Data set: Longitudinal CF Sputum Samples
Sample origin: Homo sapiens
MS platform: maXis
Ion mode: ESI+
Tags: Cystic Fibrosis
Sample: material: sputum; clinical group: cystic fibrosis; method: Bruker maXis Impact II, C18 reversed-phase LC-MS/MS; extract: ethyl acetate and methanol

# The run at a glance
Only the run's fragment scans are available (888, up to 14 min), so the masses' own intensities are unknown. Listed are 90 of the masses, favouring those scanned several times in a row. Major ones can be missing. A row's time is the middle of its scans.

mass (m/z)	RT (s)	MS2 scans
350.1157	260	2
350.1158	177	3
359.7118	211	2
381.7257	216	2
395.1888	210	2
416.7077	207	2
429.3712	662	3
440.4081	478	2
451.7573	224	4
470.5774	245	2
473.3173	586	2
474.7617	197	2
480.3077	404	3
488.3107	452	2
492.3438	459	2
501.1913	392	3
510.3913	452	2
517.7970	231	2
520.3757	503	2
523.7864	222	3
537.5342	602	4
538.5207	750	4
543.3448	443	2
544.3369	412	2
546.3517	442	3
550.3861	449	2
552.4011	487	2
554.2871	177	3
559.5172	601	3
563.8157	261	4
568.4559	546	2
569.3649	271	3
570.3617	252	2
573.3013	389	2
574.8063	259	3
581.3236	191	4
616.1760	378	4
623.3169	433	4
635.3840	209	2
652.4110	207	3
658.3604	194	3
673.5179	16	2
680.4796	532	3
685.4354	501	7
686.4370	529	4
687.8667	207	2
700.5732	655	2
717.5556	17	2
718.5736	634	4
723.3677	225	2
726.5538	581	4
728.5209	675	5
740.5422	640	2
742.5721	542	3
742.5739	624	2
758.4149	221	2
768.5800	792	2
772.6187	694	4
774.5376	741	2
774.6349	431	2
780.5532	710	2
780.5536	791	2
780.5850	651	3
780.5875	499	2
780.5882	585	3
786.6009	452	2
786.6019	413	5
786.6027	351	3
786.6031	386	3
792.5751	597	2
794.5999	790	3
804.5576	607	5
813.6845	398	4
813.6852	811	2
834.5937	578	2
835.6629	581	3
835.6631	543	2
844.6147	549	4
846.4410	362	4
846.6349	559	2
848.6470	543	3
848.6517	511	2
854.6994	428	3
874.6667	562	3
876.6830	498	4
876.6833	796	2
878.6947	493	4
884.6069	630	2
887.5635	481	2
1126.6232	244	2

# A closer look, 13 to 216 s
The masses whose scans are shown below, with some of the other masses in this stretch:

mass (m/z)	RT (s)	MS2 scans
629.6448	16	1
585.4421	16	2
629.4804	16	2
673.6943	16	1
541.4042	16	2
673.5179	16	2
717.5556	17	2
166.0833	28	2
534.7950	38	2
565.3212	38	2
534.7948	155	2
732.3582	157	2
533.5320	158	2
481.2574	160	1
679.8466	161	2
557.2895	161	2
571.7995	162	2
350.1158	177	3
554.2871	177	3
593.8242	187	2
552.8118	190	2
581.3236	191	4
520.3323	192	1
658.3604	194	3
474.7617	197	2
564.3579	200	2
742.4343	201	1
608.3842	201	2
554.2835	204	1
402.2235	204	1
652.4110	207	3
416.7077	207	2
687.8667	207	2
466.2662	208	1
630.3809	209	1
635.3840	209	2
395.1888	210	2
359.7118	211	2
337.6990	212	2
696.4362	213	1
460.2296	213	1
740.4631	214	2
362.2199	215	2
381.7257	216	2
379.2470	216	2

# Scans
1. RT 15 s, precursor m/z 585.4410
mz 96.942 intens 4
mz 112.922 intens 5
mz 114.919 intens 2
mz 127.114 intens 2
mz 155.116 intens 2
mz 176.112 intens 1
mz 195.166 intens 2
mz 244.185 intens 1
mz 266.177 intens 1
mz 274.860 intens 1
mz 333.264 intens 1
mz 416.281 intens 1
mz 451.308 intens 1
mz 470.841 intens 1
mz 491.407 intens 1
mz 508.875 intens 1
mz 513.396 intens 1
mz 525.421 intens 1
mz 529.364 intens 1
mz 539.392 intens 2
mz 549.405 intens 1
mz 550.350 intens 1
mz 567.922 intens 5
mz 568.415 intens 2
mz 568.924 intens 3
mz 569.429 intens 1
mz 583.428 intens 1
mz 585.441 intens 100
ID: Losses from the precursor: NH3 to 568.415, C2H4O2 to 525.421. Formula: undetermined. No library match.

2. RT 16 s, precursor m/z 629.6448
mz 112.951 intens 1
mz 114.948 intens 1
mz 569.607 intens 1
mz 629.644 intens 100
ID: Likely inorganic or metal-containing ion. Estimated probability 0.80.

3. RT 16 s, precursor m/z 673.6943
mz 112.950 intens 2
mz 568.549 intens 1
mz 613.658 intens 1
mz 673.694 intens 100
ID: Likely inorganic or metal-containing ion. Estimated probability 0.80.

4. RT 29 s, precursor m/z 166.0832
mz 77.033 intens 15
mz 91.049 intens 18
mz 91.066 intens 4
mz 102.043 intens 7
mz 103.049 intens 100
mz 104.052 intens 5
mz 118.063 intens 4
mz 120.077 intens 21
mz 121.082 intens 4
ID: Losses from the precursor: CH2O2 to 120.077. Candidate ion formulas, none certain: C4H12N3O4+ 0.18. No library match.

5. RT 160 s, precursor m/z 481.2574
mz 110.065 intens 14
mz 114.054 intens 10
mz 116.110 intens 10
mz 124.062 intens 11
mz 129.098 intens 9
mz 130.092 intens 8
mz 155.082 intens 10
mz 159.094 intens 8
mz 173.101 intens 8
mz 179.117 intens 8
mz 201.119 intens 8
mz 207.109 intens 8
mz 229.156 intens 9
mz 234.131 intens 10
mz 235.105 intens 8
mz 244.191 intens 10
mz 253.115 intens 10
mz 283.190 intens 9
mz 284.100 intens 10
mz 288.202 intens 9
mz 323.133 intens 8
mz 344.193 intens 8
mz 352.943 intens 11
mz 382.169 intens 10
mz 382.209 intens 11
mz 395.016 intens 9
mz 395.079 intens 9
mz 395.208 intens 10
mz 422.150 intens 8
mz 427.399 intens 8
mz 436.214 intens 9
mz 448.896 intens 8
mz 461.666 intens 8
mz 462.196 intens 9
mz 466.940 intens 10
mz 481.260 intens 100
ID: Best ion formula, uncertain: C20H42NaO11+. This ion alone may not settle the call.

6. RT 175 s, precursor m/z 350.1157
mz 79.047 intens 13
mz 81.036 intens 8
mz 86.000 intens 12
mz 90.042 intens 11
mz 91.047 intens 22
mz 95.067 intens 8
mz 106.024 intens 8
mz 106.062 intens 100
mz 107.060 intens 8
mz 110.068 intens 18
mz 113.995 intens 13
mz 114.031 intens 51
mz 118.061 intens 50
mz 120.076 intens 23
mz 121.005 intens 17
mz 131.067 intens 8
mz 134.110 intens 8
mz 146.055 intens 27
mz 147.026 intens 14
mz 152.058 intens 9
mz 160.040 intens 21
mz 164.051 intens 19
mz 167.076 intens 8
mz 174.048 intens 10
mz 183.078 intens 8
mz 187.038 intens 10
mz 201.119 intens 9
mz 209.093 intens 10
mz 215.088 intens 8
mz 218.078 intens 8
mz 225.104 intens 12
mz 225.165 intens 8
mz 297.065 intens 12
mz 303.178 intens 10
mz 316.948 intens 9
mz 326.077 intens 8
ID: [M+H]+ of C16H19N3O4S; probably Ampicillin, CC1(C)SC2C(NC(=O)C(N)c3ccccc3)C(=O)N2C1C(=O)O or a near isomer. A better scan would help confirm this. Estimated probability 0.73.

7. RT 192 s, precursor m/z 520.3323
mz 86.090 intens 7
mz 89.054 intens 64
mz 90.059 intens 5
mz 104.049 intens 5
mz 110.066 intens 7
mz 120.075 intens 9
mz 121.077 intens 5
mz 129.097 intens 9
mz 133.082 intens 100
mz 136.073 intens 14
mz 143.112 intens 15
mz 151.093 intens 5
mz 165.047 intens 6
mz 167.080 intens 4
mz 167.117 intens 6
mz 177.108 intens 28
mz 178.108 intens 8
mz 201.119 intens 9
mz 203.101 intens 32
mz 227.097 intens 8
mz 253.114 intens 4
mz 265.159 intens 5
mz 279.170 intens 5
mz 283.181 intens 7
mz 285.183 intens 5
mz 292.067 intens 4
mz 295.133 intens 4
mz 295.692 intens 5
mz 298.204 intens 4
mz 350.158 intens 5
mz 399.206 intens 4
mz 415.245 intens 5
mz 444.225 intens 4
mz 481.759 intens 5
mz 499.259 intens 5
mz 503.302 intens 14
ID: Losses from the precursor: NH3 to 503.302. Ion formula C22H50NO12+; adduct and structure open. A better scan would help confirm this. Much of the strong signal is not assigned to this ion.

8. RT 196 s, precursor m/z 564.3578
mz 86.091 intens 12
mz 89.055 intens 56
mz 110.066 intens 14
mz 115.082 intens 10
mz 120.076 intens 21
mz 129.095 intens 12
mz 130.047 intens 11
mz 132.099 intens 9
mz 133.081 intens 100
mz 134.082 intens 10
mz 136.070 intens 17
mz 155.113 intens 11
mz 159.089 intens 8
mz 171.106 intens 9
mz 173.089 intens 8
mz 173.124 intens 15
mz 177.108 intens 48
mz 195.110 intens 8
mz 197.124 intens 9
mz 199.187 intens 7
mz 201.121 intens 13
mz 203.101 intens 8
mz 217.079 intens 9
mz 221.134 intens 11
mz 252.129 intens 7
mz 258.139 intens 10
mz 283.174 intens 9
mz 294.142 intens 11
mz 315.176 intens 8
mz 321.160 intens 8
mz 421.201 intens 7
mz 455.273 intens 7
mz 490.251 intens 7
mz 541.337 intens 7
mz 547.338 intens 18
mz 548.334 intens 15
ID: Best ion formula, uncertain: C24H54NO13+. A better scan would help confirm this. Much of the strong signal is not assigned to this ion.

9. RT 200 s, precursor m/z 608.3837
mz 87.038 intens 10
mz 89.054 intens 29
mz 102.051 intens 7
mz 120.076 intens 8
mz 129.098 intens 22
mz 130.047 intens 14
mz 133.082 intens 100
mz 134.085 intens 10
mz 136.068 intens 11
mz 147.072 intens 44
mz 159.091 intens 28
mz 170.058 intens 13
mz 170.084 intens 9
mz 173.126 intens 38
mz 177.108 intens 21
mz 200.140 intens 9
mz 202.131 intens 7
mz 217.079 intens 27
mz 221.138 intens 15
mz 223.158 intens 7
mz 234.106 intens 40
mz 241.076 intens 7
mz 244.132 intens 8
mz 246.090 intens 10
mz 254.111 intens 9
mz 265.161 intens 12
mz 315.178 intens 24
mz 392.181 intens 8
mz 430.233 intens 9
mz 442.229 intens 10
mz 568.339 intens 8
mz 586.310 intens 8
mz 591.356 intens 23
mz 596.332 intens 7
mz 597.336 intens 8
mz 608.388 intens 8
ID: Losses from the precursor: NH3 to 591.356. Best ion formula, uncertain: C26H58NO14+. A better scan would help confirm this. Much of the strong signal is not assigned to this ion.

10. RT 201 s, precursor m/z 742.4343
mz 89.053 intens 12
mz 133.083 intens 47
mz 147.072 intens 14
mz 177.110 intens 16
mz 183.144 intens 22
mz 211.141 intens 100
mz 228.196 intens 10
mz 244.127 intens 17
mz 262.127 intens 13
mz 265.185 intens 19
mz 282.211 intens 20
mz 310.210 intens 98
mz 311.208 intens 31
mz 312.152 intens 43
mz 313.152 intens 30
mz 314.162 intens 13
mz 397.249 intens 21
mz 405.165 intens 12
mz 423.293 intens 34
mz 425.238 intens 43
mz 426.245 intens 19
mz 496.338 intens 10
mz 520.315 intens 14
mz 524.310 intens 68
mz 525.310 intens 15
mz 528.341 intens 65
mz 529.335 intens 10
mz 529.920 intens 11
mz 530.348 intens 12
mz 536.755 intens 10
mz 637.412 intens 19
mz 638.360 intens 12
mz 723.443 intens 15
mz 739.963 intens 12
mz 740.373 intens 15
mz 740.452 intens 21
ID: Ion C34H60N7O11+, likely [M+H]+ of C34H59N7O11; structure open. A better scan would help confirm this. Estimated probability 0.82.

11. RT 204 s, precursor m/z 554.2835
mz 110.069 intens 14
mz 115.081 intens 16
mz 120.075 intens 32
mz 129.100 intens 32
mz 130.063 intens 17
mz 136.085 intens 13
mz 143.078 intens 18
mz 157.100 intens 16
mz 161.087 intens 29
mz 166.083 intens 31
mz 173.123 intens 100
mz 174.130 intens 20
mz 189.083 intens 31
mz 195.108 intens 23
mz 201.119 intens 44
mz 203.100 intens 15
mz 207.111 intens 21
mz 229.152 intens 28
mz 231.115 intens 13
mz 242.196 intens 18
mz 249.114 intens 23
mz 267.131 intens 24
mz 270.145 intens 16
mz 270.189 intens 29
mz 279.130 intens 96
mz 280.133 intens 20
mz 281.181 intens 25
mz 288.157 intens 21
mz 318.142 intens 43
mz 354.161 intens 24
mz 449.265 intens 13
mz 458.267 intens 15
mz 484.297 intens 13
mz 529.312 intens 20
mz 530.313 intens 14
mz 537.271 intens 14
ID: Best ion formula, uncertain: C25H40N5O9+. A better scan would help confirm this. Estimated probability 0.74.
Candidates for C25H39N5O9 [M+H]+, with the chance of each:
- CC(C)CC(NC(=O)C(NC(=O)C(Cc1ccc(O)cc1)NC(=O)C(N)CO)C(C)O)C(=O)NC(C)C(=O)O (4%)
- CC(C)C(NC(=O)C(NC(=O)C(N)CO)C(C)O)C(=O)NC(C(=O)NC(Cc1ccccc1)C(=O)O)C(C)O (in silico) (4%)
- CC(C)CC(NC(=O)C(CO)NC(=O)C(N)Cc1ccccc1)C(=O)NC(CO)C(=O)NC(C(=O)O)C(C)O (3%)
- something else (89%)

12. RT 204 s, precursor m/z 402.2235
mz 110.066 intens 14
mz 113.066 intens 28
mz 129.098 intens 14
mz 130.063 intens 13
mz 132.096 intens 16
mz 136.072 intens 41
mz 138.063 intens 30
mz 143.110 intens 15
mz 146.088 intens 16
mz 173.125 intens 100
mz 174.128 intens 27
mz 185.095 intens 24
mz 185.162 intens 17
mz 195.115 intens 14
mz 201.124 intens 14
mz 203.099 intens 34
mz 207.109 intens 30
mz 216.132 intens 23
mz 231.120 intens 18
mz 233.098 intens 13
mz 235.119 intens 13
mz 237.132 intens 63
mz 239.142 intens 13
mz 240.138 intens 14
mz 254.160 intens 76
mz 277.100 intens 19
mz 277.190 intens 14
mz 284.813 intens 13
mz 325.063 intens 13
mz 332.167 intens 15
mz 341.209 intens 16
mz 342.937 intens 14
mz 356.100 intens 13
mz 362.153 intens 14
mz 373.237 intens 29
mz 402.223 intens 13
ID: Best ion formula, uncertain: C18H32N3O7+. A better scan would help confirm this. Estimated probability 0.81.

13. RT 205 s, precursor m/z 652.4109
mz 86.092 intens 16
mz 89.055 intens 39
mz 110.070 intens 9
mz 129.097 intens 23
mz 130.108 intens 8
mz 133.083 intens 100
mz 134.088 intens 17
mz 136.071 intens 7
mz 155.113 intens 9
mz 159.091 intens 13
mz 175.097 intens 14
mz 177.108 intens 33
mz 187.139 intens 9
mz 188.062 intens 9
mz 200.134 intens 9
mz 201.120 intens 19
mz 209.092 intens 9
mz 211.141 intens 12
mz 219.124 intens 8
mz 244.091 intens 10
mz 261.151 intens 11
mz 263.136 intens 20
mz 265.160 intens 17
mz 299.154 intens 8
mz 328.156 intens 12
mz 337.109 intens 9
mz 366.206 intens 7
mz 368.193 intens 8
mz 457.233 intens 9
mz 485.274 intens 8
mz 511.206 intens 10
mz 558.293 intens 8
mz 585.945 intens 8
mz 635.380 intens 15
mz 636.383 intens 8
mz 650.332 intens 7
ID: Losses from the precursor: NH3 to 635.380. Ion formula C28H62NO15+; adduct and structure open. A better scan would help confirm this. Much of the strong signal is not assigned to this ion.

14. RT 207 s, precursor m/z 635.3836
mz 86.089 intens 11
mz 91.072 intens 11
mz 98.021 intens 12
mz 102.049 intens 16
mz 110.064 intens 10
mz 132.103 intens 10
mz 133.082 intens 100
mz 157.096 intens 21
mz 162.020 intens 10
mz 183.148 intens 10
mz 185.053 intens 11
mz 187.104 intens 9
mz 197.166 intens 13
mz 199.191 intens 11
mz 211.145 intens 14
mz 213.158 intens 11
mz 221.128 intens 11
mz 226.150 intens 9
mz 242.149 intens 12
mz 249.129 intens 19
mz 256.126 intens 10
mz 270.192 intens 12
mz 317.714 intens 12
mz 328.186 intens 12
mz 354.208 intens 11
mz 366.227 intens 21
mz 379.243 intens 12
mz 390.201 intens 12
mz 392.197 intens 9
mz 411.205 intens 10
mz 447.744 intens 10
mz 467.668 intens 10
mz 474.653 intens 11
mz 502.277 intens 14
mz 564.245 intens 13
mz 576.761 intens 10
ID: Best ion formula, uncertain: C28H59O15+. This ion alone may not settle the call. Much of the strong signal is not assigned to this ion.

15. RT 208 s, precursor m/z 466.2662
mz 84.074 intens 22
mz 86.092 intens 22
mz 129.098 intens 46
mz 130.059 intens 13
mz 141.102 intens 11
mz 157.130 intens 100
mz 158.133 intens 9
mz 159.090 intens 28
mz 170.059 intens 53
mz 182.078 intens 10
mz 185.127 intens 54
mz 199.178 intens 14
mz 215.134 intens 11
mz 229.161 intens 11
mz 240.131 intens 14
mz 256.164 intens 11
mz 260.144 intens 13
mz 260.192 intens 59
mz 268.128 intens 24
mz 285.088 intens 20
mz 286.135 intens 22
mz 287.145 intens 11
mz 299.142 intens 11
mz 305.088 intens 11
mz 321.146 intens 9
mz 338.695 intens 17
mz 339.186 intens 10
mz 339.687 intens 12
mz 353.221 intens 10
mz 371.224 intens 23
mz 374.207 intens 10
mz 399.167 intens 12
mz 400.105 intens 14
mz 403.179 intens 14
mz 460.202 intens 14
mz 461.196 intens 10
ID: Best ion formula, uncertain: C22H36N5O6+. A better scan would help confirm this.

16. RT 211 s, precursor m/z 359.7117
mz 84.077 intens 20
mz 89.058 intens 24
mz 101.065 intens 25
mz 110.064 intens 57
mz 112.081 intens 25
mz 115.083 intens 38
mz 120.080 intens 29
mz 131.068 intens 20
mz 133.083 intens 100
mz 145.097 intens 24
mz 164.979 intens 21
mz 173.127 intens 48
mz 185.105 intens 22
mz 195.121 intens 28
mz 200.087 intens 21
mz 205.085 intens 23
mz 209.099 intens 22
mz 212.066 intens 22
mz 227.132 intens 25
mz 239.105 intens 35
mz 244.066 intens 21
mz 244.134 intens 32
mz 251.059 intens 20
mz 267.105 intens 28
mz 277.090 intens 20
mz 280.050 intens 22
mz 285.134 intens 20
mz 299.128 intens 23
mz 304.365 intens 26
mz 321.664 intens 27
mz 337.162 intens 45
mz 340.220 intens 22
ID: Fragments with one fitting formula: 120.080 C8H10N+, 89.058 C4H9O2+. Often a marker: 120.080 (phenylalanine immonium), 89.058 (polyethylene glycol unit); isomers are possible. Formula: undetermined. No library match.

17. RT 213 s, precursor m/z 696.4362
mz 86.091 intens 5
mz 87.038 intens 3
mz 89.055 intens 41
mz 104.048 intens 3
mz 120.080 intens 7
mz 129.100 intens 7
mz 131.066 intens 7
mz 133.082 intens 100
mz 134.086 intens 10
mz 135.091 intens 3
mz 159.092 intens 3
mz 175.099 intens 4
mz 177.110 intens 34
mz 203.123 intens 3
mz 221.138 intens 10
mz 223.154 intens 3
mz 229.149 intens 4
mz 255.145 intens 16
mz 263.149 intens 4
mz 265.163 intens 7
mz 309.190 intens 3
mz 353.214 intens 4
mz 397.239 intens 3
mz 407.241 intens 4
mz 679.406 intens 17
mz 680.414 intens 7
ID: Losses from the precursor: NH3 to 679.406. Best ion formula, uncertain: C30H66NO16+. A better scan would help confirm this. Much of the strong signal is not assigned to this ion.

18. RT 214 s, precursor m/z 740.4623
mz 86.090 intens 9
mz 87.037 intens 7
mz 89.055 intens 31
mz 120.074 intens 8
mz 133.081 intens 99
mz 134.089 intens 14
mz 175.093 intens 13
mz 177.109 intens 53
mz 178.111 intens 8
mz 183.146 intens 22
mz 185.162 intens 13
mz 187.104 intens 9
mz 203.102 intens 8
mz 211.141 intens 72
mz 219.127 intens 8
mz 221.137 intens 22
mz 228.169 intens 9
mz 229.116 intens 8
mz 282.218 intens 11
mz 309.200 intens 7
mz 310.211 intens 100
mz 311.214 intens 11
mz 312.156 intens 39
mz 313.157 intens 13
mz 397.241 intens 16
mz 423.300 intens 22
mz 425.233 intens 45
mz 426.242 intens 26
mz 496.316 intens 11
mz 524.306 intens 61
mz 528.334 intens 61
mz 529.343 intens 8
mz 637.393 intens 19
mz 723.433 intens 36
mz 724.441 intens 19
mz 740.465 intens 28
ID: Losses from the precursor: NH3 to 723.433. Best ion formula, uncertain: C32H70NO17+. A better scan would help confirm this.

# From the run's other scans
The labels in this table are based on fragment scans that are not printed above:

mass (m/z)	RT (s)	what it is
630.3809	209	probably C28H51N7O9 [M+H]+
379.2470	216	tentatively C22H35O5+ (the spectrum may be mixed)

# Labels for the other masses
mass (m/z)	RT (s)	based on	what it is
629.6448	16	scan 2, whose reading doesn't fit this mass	unknown
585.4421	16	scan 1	unknown
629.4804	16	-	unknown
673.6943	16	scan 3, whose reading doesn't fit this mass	unknown
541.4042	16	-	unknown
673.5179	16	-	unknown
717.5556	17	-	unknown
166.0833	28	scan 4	unknown
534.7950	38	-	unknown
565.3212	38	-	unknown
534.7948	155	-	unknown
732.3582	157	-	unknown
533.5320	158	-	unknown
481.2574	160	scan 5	tentatively C20H42NaO11+
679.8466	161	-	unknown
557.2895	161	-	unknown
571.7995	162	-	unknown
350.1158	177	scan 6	likely Ampicillin or an isomer, C16H19N3O4S [M+H]+
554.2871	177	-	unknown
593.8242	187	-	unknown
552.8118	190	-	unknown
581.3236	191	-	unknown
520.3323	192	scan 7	probably C22H50NO12+ (the spectrum may be mixed), in a PEG-type series, so probably a contaminant
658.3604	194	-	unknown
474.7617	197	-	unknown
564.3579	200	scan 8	tentatively C24H54NO13+ (the spectrum may be mixed), in a PEG-type series, so probably a contaminant
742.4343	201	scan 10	probably C34H59N7O11 [M+H]+
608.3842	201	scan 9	tentatively C26H58NO14+ (the spectrum may be mixed), in a PEG-type series, so probably a contaminant
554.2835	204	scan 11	tentatively C25H40N5O9+
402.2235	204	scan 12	tentatively C18H32N3O7+
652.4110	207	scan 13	probably C28H62NO15+ (the spectrum may be mixed), in a PEG-type series, so probably a contaminant
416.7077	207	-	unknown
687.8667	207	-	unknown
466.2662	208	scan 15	tentatively C22H36N5O6+
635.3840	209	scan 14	tentatively C28H59O15+ (the spectrum may be mixed)
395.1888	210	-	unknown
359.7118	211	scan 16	unknown
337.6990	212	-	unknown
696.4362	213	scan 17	tentatively C30H66NO16+ (the spectrum may be mixed), in a PEG-type series, so probably a contaminant
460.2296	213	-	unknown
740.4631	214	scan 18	tentatively C32H70NO17+, in a PEG-type series, so probably a contaminant
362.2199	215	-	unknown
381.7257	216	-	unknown